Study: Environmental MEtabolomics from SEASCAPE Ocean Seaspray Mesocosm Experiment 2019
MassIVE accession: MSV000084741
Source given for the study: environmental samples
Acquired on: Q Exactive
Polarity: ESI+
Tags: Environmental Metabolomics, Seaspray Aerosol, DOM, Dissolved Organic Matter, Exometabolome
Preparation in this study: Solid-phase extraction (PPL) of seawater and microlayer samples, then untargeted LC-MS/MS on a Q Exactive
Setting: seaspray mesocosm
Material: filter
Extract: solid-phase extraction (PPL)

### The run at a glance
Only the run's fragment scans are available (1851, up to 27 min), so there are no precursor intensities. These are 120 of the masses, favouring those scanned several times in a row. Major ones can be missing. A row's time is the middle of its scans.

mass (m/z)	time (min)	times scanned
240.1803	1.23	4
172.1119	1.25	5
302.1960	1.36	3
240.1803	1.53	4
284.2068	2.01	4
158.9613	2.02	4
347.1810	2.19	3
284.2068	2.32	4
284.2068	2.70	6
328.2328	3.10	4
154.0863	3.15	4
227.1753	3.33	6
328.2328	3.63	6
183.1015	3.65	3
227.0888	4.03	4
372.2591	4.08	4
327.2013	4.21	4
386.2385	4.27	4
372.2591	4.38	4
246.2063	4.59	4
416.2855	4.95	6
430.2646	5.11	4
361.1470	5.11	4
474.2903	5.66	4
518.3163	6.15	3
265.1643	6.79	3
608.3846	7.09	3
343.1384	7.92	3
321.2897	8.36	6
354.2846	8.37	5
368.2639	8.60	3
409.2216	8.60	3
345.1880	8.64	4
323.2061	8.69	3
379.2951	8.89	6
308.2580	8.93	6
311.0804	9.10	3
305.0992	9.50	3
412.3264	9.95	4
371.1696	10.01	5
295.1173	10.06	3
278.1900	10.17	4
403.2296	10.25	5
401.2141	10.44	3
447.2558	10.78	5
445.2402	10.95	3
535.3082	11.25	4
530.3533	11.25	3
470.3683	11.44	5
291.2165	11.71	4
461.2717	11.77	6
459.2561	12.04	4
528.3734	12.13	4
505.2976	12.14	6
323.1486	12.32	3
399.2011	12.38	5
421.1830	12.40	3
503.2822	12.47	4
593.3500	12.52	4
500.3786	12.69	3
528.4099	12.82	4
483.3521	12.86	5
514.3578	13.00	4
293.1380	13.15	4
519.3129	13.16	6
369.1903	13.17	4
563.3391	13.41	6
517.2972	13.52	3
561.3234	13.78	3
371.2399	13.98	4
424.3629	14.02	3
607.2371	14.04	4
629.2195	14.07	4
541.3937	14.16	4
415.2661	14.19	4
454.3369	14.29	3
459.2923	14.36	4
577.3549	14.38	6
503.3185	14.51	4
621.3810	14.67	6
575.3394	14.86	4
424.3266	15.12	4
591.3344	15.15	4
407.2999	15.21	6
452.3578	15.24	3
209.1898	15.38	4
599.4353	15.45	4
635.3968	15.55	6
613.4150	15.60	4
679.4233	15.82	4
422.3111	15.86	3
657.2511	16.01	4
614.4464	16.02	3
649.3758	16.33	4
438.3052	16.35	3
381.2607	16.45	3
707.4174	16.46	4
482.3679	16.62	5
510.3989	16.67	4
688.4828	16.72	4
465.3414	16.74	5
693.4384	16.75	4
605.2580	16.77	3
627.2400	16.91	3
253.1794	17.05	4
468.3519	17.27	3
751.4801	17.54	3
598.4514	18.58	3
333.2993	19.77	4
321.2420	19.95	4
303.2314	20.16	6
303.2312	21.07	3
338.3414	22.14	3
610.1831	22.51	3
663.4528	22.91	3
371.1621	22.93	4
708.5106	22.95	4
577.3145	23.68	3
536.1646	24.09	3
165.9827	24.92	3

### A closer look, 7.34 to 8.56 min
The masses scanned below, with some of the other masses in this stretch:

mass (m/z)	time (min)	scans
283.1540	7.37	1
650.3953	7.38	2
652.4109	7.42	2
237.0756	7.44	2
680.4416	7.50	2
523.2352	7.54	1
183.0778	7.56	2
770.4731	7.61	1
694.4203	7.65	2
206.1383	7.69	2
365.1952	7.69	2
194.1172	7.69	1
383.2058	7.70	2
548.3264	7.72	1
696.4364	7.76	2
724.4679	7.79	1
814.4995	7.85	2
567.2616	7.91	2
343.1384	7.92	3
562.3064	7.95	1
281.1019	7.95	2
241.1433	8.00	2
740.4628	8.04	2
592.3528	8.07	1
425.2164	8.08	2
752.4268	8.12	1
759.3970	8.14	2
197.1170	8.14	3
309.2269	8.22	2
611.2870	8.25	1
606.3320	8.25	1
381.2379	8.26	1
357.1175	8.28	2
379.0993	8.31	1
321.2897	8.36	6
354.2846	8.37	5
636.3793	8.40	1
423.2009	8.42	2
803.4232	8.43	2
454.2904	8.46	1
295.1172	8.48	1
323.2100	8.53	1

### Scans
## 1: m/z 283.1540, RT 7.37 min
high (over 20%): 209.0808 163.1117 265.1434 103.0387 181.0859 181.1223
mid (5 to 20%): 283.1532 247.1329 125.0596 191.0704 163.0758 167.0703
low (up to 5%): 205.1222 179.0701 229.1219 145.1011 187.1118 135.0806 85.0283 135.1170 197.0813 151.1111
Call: Ion C15H23O5+, likely [M+H]+ of C15H22O5; structure open.
Structure candidates for C15H22O5 [M+H]+, most likely first:
artemisinin, CC1CCC2C(C)C(=O)OC3OC4(C)CCC1C32OO4: 25%
CC1CCC2C(C)C(=O)OC23C2OOC(C)(CCC13)O2: 9%
CC1CCC23OOC(C)(O2)C2OC3(C1)C(C)C(=O)C2C: 6%
Pleurospiroketal E, CC1=C2CCC(C)(O)C(O)C2OC12OC(C)(C)CC2=O: 6%
something else: 54%
Assigned peaks:
m/z 103.0387 C4H7O3+
m/z 125.0596 C7H9O2+
m/z 163.0758 C10H11O2+
m/z 163.1117 C11H15O+
m/z 167.0703 C9H11O3+
m/z 181.0859 C10H13O3+
m/z 181.1223 C11H17O2+
m/z 209.0808 C11H13O4+ (C4H10O lost)
m/z 247.1329 C15H19O3+ (2 H2O lost)
m/z 265.1434 C15H21O4+ (H2O lost)
m/z 283.1532 C15H23O5+ precursor

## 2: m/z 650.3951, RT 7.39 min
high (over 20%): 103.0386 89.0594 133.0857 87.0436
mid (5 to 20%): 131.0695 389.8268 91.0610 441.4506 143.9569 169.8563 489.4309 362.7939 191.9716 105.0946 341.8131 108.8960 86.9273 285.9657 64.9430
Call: Low-mass fragments fit 133.0857 C6H13O3+, 103.0386 C4H7O3+, 89.0594 C4H9O2+, 87.0436 C4H7O2+. Commonly read as 133.0857 (polyethylene glycol unit), 89.0594 (polyethylene glycol unit), though other structures fit. No confident formula. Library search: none.

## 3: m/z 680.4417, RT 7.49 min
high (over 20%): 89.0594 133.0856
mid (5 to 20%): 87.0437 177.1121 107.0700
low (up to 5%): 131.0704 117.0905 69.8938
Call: Ion C30H66NO15+, likely [M+NH4]+ of C30H62O15; structure open. Class: Organooxygen compounds.
Structure candidates for C30H62O15 [M+NH4]+, most likely first:
CCOCCOCCOCCOCCOCCOCCOCCOCCOCCOCCOCCOCCOCCOCCO: 43%
OCCOCCOCCOCCOCCOCCOCCCCOCCOCCOCCOCCOCCOCCOCCO: 17%
something else: 40%
Assigned peaks:
m/z 87.0437 C4H7O2+
m/z 89.0594 C4H9O2+
m/z 107.0700 C4H11O3+
m/z 133.0856 C6H13O3+
m/z 177.1121 C8H17O4+

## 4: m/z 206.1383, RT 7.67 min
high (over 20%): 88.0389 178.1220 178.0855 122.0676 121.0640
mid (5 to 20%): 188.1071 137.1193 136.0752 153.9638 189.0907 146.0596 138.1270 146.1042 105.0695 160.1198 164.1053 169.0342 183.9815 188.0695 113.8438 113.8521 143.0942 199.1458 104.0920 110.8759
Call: Best ion formula, uncertain: C9H20NO4+.

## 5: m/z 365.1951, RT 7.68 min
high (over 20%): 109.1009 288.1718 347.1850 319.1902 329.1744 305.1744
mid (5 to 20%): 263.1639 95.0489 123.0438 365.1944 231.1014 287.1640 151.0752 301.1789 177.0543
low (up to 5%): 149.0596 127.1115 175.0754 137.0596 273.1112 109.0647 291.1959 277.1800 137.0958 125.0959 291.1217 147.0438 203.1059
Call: Composition C20H29O6+; not identified further.
Assigned peaks:
m/z 95.0489 C6H7O+
m/z 109.0647 C7H9O+
m/z 109.1009 C8H13+
m/z 123.0438 C7H7O2+
m/z 127.1115 C8H15O+
m/z 137.0596 C8H9O2+
m/z 149.0596 C9H9O2+
m/z 151.0752 C9H11O2+
m/z 175.0754 C11H11O2+
m/z 177.0543 C10H9O3+
m/z 231.1014 C14H15O3+
m/z 263.1639 C16H23O3+
m/z 287.1640 C18H23O3+ (C2H6O3 lost)
m/z 288.1718 C18H24O3+•
m/z 301.1789 C19H25O3+ (CH2O2 + H2O lost)
m/z 305.1744 C18H25O4+ (C2H4O2 lost)
m/z 319.1902 C19H27O4+ (CH2O2 lost)
m/z 329.1744 C20H25O4+ (2 H2O lost)
m/z 347.1850 C20H27O5+ (H2O lost)
m/z 365.1944 C20H29O6+ precursor

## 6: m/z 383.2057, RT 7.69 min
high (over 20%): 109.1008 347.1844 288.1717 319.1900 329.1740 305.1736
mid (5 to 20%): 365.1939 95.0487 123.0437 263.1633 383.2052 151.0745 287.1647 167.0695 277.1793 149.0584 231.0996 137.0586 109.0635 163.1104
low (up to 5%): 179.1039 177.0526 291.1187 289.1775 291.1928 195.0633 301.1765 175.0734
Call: Ion C20H31O7+, likely [M+H]+ of C20H30O7; structure open.
Assigned peaks:
m/z 95.0487 C6H7O+
m/z 109.1008 C8H13+
m/z 123.0437 C7H7O2+
m/z 137.0586 C8H9O2+
m/z 151.0745 C9H11O2+
m/z 167.0695 C9H11O3+
m/z 263.1633 C16H23O3+
m/z 277.1793 C17H25O3+
m/z 288.1717 C18H24O3+•
m/z 305.1736 C18H25O4+ (C2H6O3 lost)
m/z 319.1900 C19H27O4+ (CH2O2 + H2O lost)
m/z 329.1740 C20H25O4+ (3 H2O lost)
m/z 347.1844 C20H27O5+ (2 H2O lost)
m/z 383.2052 C20H31O7+ precursor

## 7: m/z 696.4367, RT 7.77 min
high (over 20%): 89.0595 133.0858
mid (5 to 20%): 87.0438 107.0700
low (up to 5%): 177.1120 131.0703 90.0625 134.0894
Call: [M+NH4]+ of C30H62O16, probably HO-PEG15-OH, OCCOCCOCCOCCOCCOCCOCCOCCOCCOCCOCCOCCOCCOCCOCCO. Class: Organooxygen compounds.
Structure candidates for C30H62O16 [M+NH4]+, most likely first:
HO-PEG15-OH, OCCOCCOCCOCCOCCOCCOCCOCCOCCOCCOCCOCCOCCOCCOCCO: 89%
something else: 11%
Assigned peaks:
m/z 87.0438 C4H7O2+
m/z 89.0595 C4H9O2+ (*CCOCCO)
m/z 107.0700 C4H11O3+ (*OCCOCCO)
m/z 133.0858 C6H13O3+ (*CCOCCOCCO)
m/z 177.1120 C8H17O4+ (*CCOCCOCCOCCO)

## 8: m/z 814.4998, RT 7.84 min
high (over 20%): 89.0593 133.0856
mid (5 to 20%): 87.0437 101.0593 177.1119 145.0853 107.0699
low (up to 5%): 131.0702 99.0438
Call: Ion C35H76NO19+, likely [M+NH4]+ of C35H72O19; structure open.
Structure candidates for C35H72O19 [M+NH4]+, most likely first:
OCCOCCOCCOCCOCCOCCOCCOCCOCCOCCOCCOCCOCCOCCOCCOCCOCC(O)CO (in silico): 8%
OCCOCCOCCOCCOCC(COCCOCCOCCO)(COCCOCCOCCOCCO)COCCOCCOCCOCCO: 5%
something else: 87%
Assigned peaks:
m/z 87.0437 C4H7O2+
m/z 89.0593 C4H9O2+
m/z 101.0593 C5H9O2+
m/z 107.0699 C4H11O3+
m/z 133.0856 C6H13O3+
m/z 145.0853 C7H13O3+
m/z 177.1119 C8H17O4+

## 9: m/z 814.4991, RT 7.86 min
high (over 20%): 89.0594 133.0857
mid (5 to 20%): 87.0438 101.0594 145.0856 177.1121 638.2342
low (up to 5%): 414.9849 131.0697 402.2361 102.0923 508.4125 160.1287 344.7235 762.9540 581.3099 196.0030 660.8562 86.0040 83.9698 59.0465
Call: Ion C35H76NO19+, likely [M+NH4]+ of C35H72O19; structure open.
Structure candidates for C35H72O19 [M+NH4]+, most likely first:
OCCOCCOCCOCCOCCOCCOCCOCCOCCOCCOCCOCCOCCOCCOCCOCCOCC(O)CO (in silico): 8%
OCCOCCOCCOCCOCC(COCCOCCOCCO)(COCCOCCOCCOCCO)COCCOCCOCCOCCO: 5%
something else: 87%
Assigned peaks:
m/z 87.0438 C4H7O2+
m/z 89.0594 C4H9O2+
m/z 101.0594 C5H9O2+
m/z 133.0857 C6H13O3+
m/z 145.0856 C7H13O3+
m/z 177.1121 C8H17O4+

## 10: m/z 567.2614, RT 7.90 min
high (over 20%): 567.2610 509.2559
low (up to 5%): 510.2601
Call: [M+Na]+ of C23H44O14; best candidate, uncertain: COC(=O)COCCOCCOCCOCCOCCOCCOCCOCCOCCOCC(=O)O.
Structure candidates for C23H44O14 [M+Na]+, most likely first:
COC(=O)COCCOCCOCCOCCOCCOCCOCCOCCOCCOCC(=O)O: 51%
something else: 49%
Assigned peaks:
m/z 509.2559 C21H42NaO12+ (C2H2O2 lost)
m/z 567.2610 C23H44NaO14+ precursor

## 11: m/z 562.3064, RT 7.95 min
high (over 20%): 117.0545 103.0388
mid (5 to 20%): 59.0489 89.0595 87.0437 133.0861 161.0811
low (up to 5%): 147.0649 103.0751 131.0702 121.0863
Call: Appears at about the same time as scan 10, and together they fit one molecule, C23H44O14, as [M+Na]+ there and [M+NH4]+ here. [M+NH4]+ of C23H44O14; best candidate, uncertain: COC(=O)COCCOCCOCCOCCOCCOCCOCCOCCOCCOCC(=O)O. Class: Carboxylic acids and derivatives.
Structure candidates for C23H44O14 [M+NH4]+, most likely first:
COC(=O)COCCOCCOCCOCCOCCOCCOCCOCCOCCOCC(=O)O: 63%
something else: 37%
Assigned peaks:
m/z 59.0489 C3H7O+
m/z 87.0437 C4H7O2+
m/z 89.0595 C4H9O2+
m/z 103.0388 C4H7O3+
m/z 117.0545 C5H9O3+
m/z 133.0861 C6H13O3+
m/z 147.0649 C6H11O4+
m/z 161.0811 C7H13O4+

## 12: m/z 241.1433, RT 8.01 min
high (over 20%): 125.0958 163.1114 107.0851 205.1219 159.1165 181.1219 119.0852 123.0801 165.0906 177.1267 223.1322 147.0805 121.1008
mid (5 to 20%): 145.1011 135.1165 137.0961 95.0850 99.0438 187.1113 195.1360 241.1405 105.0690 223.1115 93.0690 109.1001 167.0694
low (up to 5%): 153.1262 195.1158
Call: Ion C13H21O4+, likely [M+H]+ of C13H20O4; structure open.
Assigned peaks:
m/z 93.0690 C7H9+
m/z 95.0850 C7H11+
m/z 99.0438 C5H7O2+
m/z 105.0690 C8H9+
m/z 107.0851 C8H11+
m/z 109.1001 C8H13+
m/z 119.0852 C9H11+
m/z 121.1008 C9H13+
m/z 123.0801 C8H11O+
m/z 125.0958 C8H13O+
m/z 135.1165 C10H15+
m/z 137.0961 C9H13O+
m/z 145.1011 C11H13+
m/z 147.0805 C10H11O+
m/z 153.1262 C10H17O+ (C3H4O3 lost)
m/z 159.1165 C12H15+
m/z 163.1114 C11H15O+ (C2H6O3 lost)
m/z 165.0906 C10H13O2+ (C3H8O2 lost)
m/z 167.0694 C9H11O3+ (C4H10O lost)
m/z 177.1267 C12H17O+ (CH2O2 + H2O lost)
m/z 181.1219 C11H17O2+ (C2H4O2 lost)
m/z 187.1113 C13H15O+ (3 H2O lost)
m/z 205.1219 C13H17O2+ (2 H2O lost)
m/z 223.1322 C13H19O3+ (H2O lost)
m/z 241.1405 C13H21O4+ precursor

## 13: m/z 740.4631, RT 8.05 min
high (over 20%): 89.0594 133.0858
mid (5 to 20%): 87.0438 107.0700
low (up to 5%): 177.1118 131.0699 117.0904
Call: [M+NH4]+ of C32H66O17, probably HO-PEG16-OH, OCCOCCOCCOCCOCCOCCOCCOCCOCCOCCOCCOCCOCCOCCOCCOCCO.
Structure candidates for C32H66O17 [M+NH4]+, most likely first:
HO-PEG16-OH, OCCOCCOCCOCCOCCOCCOCCOCCOCCOCCOCCOCCOCCOCCOCCOCCO: 84%
something else: 16%
Assigned peaks:
m/z 87.0438 C4H7O2+
m/z 89.0594 C4H9O2+ (*CCOCCO)
m/z 107.0700 C4H11O3+ (*OCCOCCO)
m/z 131.0699 C6H11O3+
m/z 133.0858 C6H13O3+ (*CCOCCOCCO)
m/z 177.1118 C8H17O4+ (*CCOCCOCCOCCO)

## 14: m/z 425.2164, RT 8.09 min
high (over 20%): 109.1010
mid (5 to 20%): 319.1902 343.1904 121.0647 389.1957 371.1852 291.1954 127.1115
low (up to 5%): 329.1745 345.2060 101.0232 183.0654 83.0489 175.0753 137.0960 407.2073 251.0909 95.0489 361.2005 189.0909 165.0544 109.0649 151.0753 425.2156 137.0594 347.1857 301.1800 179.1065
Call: Composition C22H33O8+; not identified further.
Assigned peaks:
m/z 101.0232 C4H5O3+
m/z 109.1010 C8H13+
m/z 121.0647 C8H9O+
m/z 127.1115 C8H15O+
m/z 183.0654 C9H11O4+
m/z 291.1954 C18H27O3+
m/z 319.1902 C19H27O4+
m/z 329.1745 C20H25O4+
m/z 343.1904 C21H27O4+
m/z 345.2060 C21H29O4+ (CH4O4 lost)
m/z 371.1852 C22H27O5+ (3 H2O lost)
m/z 389.1957 C22H29O6+ (2 H2O lost)
m/z 425.2156 C22H33O8+ precursor

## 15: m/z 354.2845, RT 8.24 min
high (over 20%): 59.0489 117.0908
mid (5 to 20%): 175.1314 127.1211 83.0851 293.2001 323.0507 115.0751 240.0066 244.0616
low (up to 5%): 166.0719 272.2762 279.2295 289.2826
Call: Best ion formula, uncertain: C17H40NO6+. This scan alone may not settle the call.
Assigned peaks:
m/z 59.0489 C3H7O+
m/z 83.0851 C6H11+
m/z 115.0751 C6H11O2+
m/z 117.0908 C6H13O2+

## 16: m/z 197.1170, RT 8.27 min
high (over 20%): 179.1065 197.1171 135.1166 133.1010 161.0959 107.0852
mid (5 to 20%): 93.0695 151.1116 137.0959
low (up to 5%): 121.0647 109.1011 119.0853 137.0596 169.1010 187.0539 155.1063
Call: Loliolide, C11H16O3, [M+H]+, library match (level 2). SMILES CC1(C)CC(O)CC2(C)OC(=O)C=C12. (Organoheterocyclic compounds / Benzofurans).
Assigned peaks:
m/z 93.0695 C7H9+
m/z 107.0852 C8H11+ (C3H6O3 lost)
m/z 109.1011 C8H13+ (C3H4O3 lost)
m/z 119.0853 C9H11+ (C2H6O3 lost)
m/z 121.0647 C8H9O+ (C3H8O2 lost)
m/z 133.1010 C10H13+ (CH2O2 + H2O lost)
m/z 135.1166 C10H15+ (CH2O3 lost)
m/z 137.0596 C8H9O2+ (C3H8O lost)
m/z 137.0959 C9H13O+ (C2H4O2 lost)
m/z 151.1116 C10H15O+ (CH2O2 lost)
m/z 161.0959 C11H13O+ (2 H2O lost)
m/z 179.1065 C11H15O2+ (H2O lost)
m/z 197.1171 C11H17O3+ precursor

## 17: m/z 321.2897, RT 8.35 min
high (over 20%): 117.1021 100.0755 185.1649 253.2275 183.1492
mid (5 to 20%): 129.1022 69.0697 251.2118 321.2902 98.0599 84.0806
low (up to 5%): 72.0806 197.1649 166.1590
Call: Best ion formula, uncertain: C20H37N2O+.
Assigned peaks:
m/z 69.0697 C5H9+
m/z 72.0806 C4H10N+
m/z 84.0806 C5H10N+
m/z 98.0599 C5H8NO+
m/z 100.0755 C5H10NO+
m/z 117.1021 C5H13N2O+
m/z 129.1022 C6H13N2O+
m/z 183.1492 C10H19N2O+
m/z 185.1649 C10H21N2O+
m/z 251.2118 C15H27N2O+ (C5H10 lost)
m/z 253.2275 C15H29N2O+ (C5H8 lost)
m/z 321.2902 C20H37N2O+ precursor

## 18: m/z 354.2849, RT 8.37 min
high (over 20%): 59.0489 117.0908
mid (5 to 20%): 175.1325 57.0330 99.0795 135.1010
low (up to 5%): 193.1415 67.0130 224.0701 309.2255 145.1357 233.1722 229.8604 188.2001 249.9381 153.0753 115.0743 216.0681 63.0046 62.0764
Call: Ion C17H40NO6+, likely [M+NH4]+ of C17H36O6; structure open. Class: Organooxygen compounds.
Structure candidates for C17H36O6 [M+NH4]+, most likely first:
CCOCC(C)OCC(C)OCC(C)OCC(C)OCC(C)O: 46%
CCOC(C)COC(C)COC(C)COC(C)COC(C)CO: 29%
something else: 25%
Assigned peaks:
m/z 57.0330 C3H5O+
m/z 59.0489 C3H7O+
m/z 99.0795 C6H11O+
m/z 117.0908 C6H13O2+
m/z 135.1010 C6H15O3+
m/z 175.1325 C9H19O3+

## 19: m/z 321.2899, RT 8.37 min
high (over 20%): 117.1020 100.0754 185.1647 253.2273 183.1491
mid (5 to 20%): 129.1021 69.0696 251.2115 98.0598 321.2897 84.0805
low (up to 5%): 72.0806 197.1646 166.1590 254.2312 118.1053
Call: Best ion formula, uncertain: C20H37N2O+.
Assigned peaks:
m/z 69.0696 C5H9+
m/z 84.0805 C5H10N+
m/z 98.0598 C5H8NO+
m/z 100.0754 C5H10NO+
m/z 117.1020 C5H13N2O+
m/z 129.1021 C6H13N2O+
m/z 183.1491 C10H19N2O+
m/z 185.1647 C10H21N2O+
m/z 251.2115 C15H27N2O+ (C5H10 lost)
m/z 253.2273 C15H29N2O+ (C5H8 lost)
m/z 321.2897 C20H37N2O+ precursor

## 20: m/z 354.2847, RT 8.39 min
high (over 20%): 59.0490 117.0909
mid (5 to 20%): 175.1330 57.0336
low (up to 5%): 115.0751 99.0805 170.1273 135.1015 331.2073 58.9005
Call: Ion C17H40NO6+, likely [M+NH4]+ of C17H36O6; structure open.
Structure candidates for C17H36O6 [M+NH4]+, most likely first:
CCOCC(C)OCC(C)OCC(C)OCC(C)OCC(C)O: 46%
CCOC(C)COC(C)COC(C)COC(C)COC(C)CO: 29%
something else: 25%
Assigned peaks:
m/z 57.0336 C3H5O+
m/z 59.0490 C3H7O+
m/z 115.0751 C6H11O2+
m/z 117.0909 C6H13O2+
m/z 175.1330 C9H19O3+

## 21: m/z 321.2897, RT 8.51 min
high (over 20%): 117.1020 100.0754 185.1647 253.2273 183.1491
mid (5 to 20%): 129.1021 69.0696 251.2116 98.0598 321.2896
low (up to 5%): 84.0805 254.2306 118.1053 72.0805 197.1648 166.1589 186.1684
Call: Best ion formula, uncertain: C20H37N2O+.
Assigned peaks:
m/z 69.0696 C5H9+
m/z 84.0805 C5H10N+
m/z 98.0598 C5H8NO+
m/z 100.0754 C5H10NO+
m/z 117.1020 C5H13N2O+
m/z 129.1021 C6H13N2O+
m/z 183.1491 C10H19N2O+
m/z 185.1647 C10H21N2O+
m/z 251.2116 C15H27N2O+ (C5H10 lost)
m/z 253.2273 C15H29N2O+ (C5H8 lost)
m/z 321.2896 C20H37N2O+ precursor

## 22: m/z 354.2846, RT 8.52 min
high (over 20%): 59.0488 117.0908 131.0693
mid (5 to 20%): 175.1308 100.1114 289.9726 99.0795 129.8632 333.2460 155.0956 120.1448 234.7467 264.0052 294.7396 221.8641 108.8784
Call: Best ion formula, uncertain: C17H40NO6+. This scan alone may not settle the call.
Assigned peaks:
m/z 59.0488 C3H7O+
m/z 99.0795 C6H11O+
m/z 100.1114 C6H14N+
m/z 117.0908 C6H13O2+
m/z 131.0693 C6H11O3+

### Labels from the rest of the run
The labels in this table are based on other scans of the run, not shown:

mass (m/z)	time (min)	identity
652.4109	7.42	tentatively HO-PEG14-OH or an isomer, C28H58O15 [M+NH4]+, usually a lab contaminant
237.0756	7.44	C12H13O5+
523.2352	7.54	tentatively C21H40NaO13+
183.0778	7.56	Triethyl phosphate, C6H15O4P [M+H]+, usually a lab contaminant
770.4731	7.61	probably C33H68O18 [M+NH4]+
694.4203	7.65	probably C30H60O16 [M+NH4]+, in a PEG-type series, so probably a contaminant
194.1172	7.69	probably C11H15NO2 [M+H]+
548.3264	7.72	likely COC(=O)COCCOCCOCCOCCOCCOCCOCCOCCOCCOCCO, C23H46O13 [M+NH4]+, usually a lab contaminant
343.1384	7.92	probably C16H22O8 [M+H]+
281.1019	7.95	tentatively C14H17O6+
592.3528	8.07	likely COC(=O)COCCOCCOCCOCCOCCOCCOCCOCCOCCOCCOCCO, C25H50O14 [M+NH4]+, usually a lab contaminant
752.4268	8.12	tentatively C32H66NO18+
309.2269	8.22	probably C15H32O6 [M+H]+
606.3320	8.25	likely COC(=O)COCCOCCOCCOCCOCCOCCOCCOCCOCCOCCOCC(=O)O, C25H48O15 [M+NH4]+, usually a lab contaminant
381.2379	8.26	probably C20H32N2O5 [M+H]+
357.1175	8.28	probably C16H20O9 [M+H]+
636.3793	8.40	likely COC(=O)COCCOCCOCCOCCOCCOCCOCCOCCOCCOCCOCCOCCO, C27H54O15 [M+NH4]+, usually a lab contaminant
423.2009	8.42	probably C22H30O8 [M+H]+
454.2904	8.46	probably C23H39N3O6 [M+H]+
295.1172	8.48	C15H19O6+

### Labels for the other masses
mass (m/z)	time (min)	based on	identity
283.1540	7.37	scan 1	probably C15H22O5 [M+H]+
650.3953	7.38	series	likely a PEG-type polymer or detergent, one of a series 44.026 Da apart in neutral mass
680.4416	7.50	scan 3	probably C30H62O15 [M+NH4]+, in a PEG-type series, so probably a contaminant
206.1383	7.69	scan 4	tentatively C9H20NO4+
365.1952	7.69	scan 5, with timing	probably [M+H-H2O]+ of the molecule that gives 383.2058 (C20H30O7)
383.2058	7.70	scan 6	probably C20H30O7 [M+H]+
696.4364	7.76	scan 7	likely HO-PEG15-OH, C30H62O16 [M+NH4]+, usually a lab contaminant
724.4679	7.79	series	likely a PEG-type polymer or detergent, one of a series 44.026 Da apart in neutral mass
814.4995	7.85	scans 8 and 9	probably C35H72O19 [M+NH4]+
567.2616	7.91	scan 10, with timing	probably [M+Na]+ of the molecule that gives 562.3064 (tentatively COC(=O)COCCOCCOCCOCCOCCOCCOCCOCCOCCOCC(=O)O), usually a lab contaminant
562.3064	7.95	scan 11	tentatively COC(=O)COCCOCCOCCOCCOCCOCCOCCOCCOCCOCC(=O)O, C23H44O14 [M+NH4]+, usually a lab contaminant
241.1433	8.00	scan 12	probably C13H20O4 [M+H]+
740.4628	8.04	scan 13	likely HO-PEG16-OH, C32H66O17 [M+NH4]+, usually a lab contaminant
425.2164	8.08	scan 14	C22H33O8+
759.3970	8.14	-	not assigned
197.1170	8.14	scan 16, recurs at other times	putatively Loliolide, C11H16O3 [M+H]+ (perhaps background, or a peak's tail)
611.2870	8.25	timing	probably [M+Na]+ of the molecule that gives 606.3320 (C25H48O15), usually a lab contaminant
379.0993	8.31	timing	probably [M+Na]+ of the molecule that gives 357.1175 (C16H20O9)
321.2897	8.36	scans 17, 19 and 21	tentatively C20H37N2O+
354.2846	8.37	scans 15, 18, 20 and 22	probably C17H36O6 [M+NH4]+
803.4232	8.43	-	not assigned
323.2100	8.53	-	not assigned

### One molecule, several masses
- At 7.70 min, 2 masses probably come from one molecule, C20H30O7: 383.2058 [M+H]+ and 365.1952 [M+H-H2O]+.
- At 7.95 min, 2 masses probably come from one molecule, tentatively COC(=O)COCCOCCOCCOCCOCCOCCOCCOCCOCCOCC(=O)O (C23H44O14), usually a lab contaminant: 562.3064 [M+NH4]+ and 567.2616 [M+Na]+.
- At 8.25 min, 2 masses probably come from one molecule, likely COC(=O)COCCOCCOCCOCCOCCOCCOCCOCCOCCOCCOCC(=O)O (C25H48O15), usually a lab contaminant: 606.3320 [M+NH4]+ and 611.2870 [M+Na]+.
- At 8.28 min, 2 masses probably come from one molecule, C16H20O9: 357.1175 [M+H]+ and 379.0993 [M+Na]+.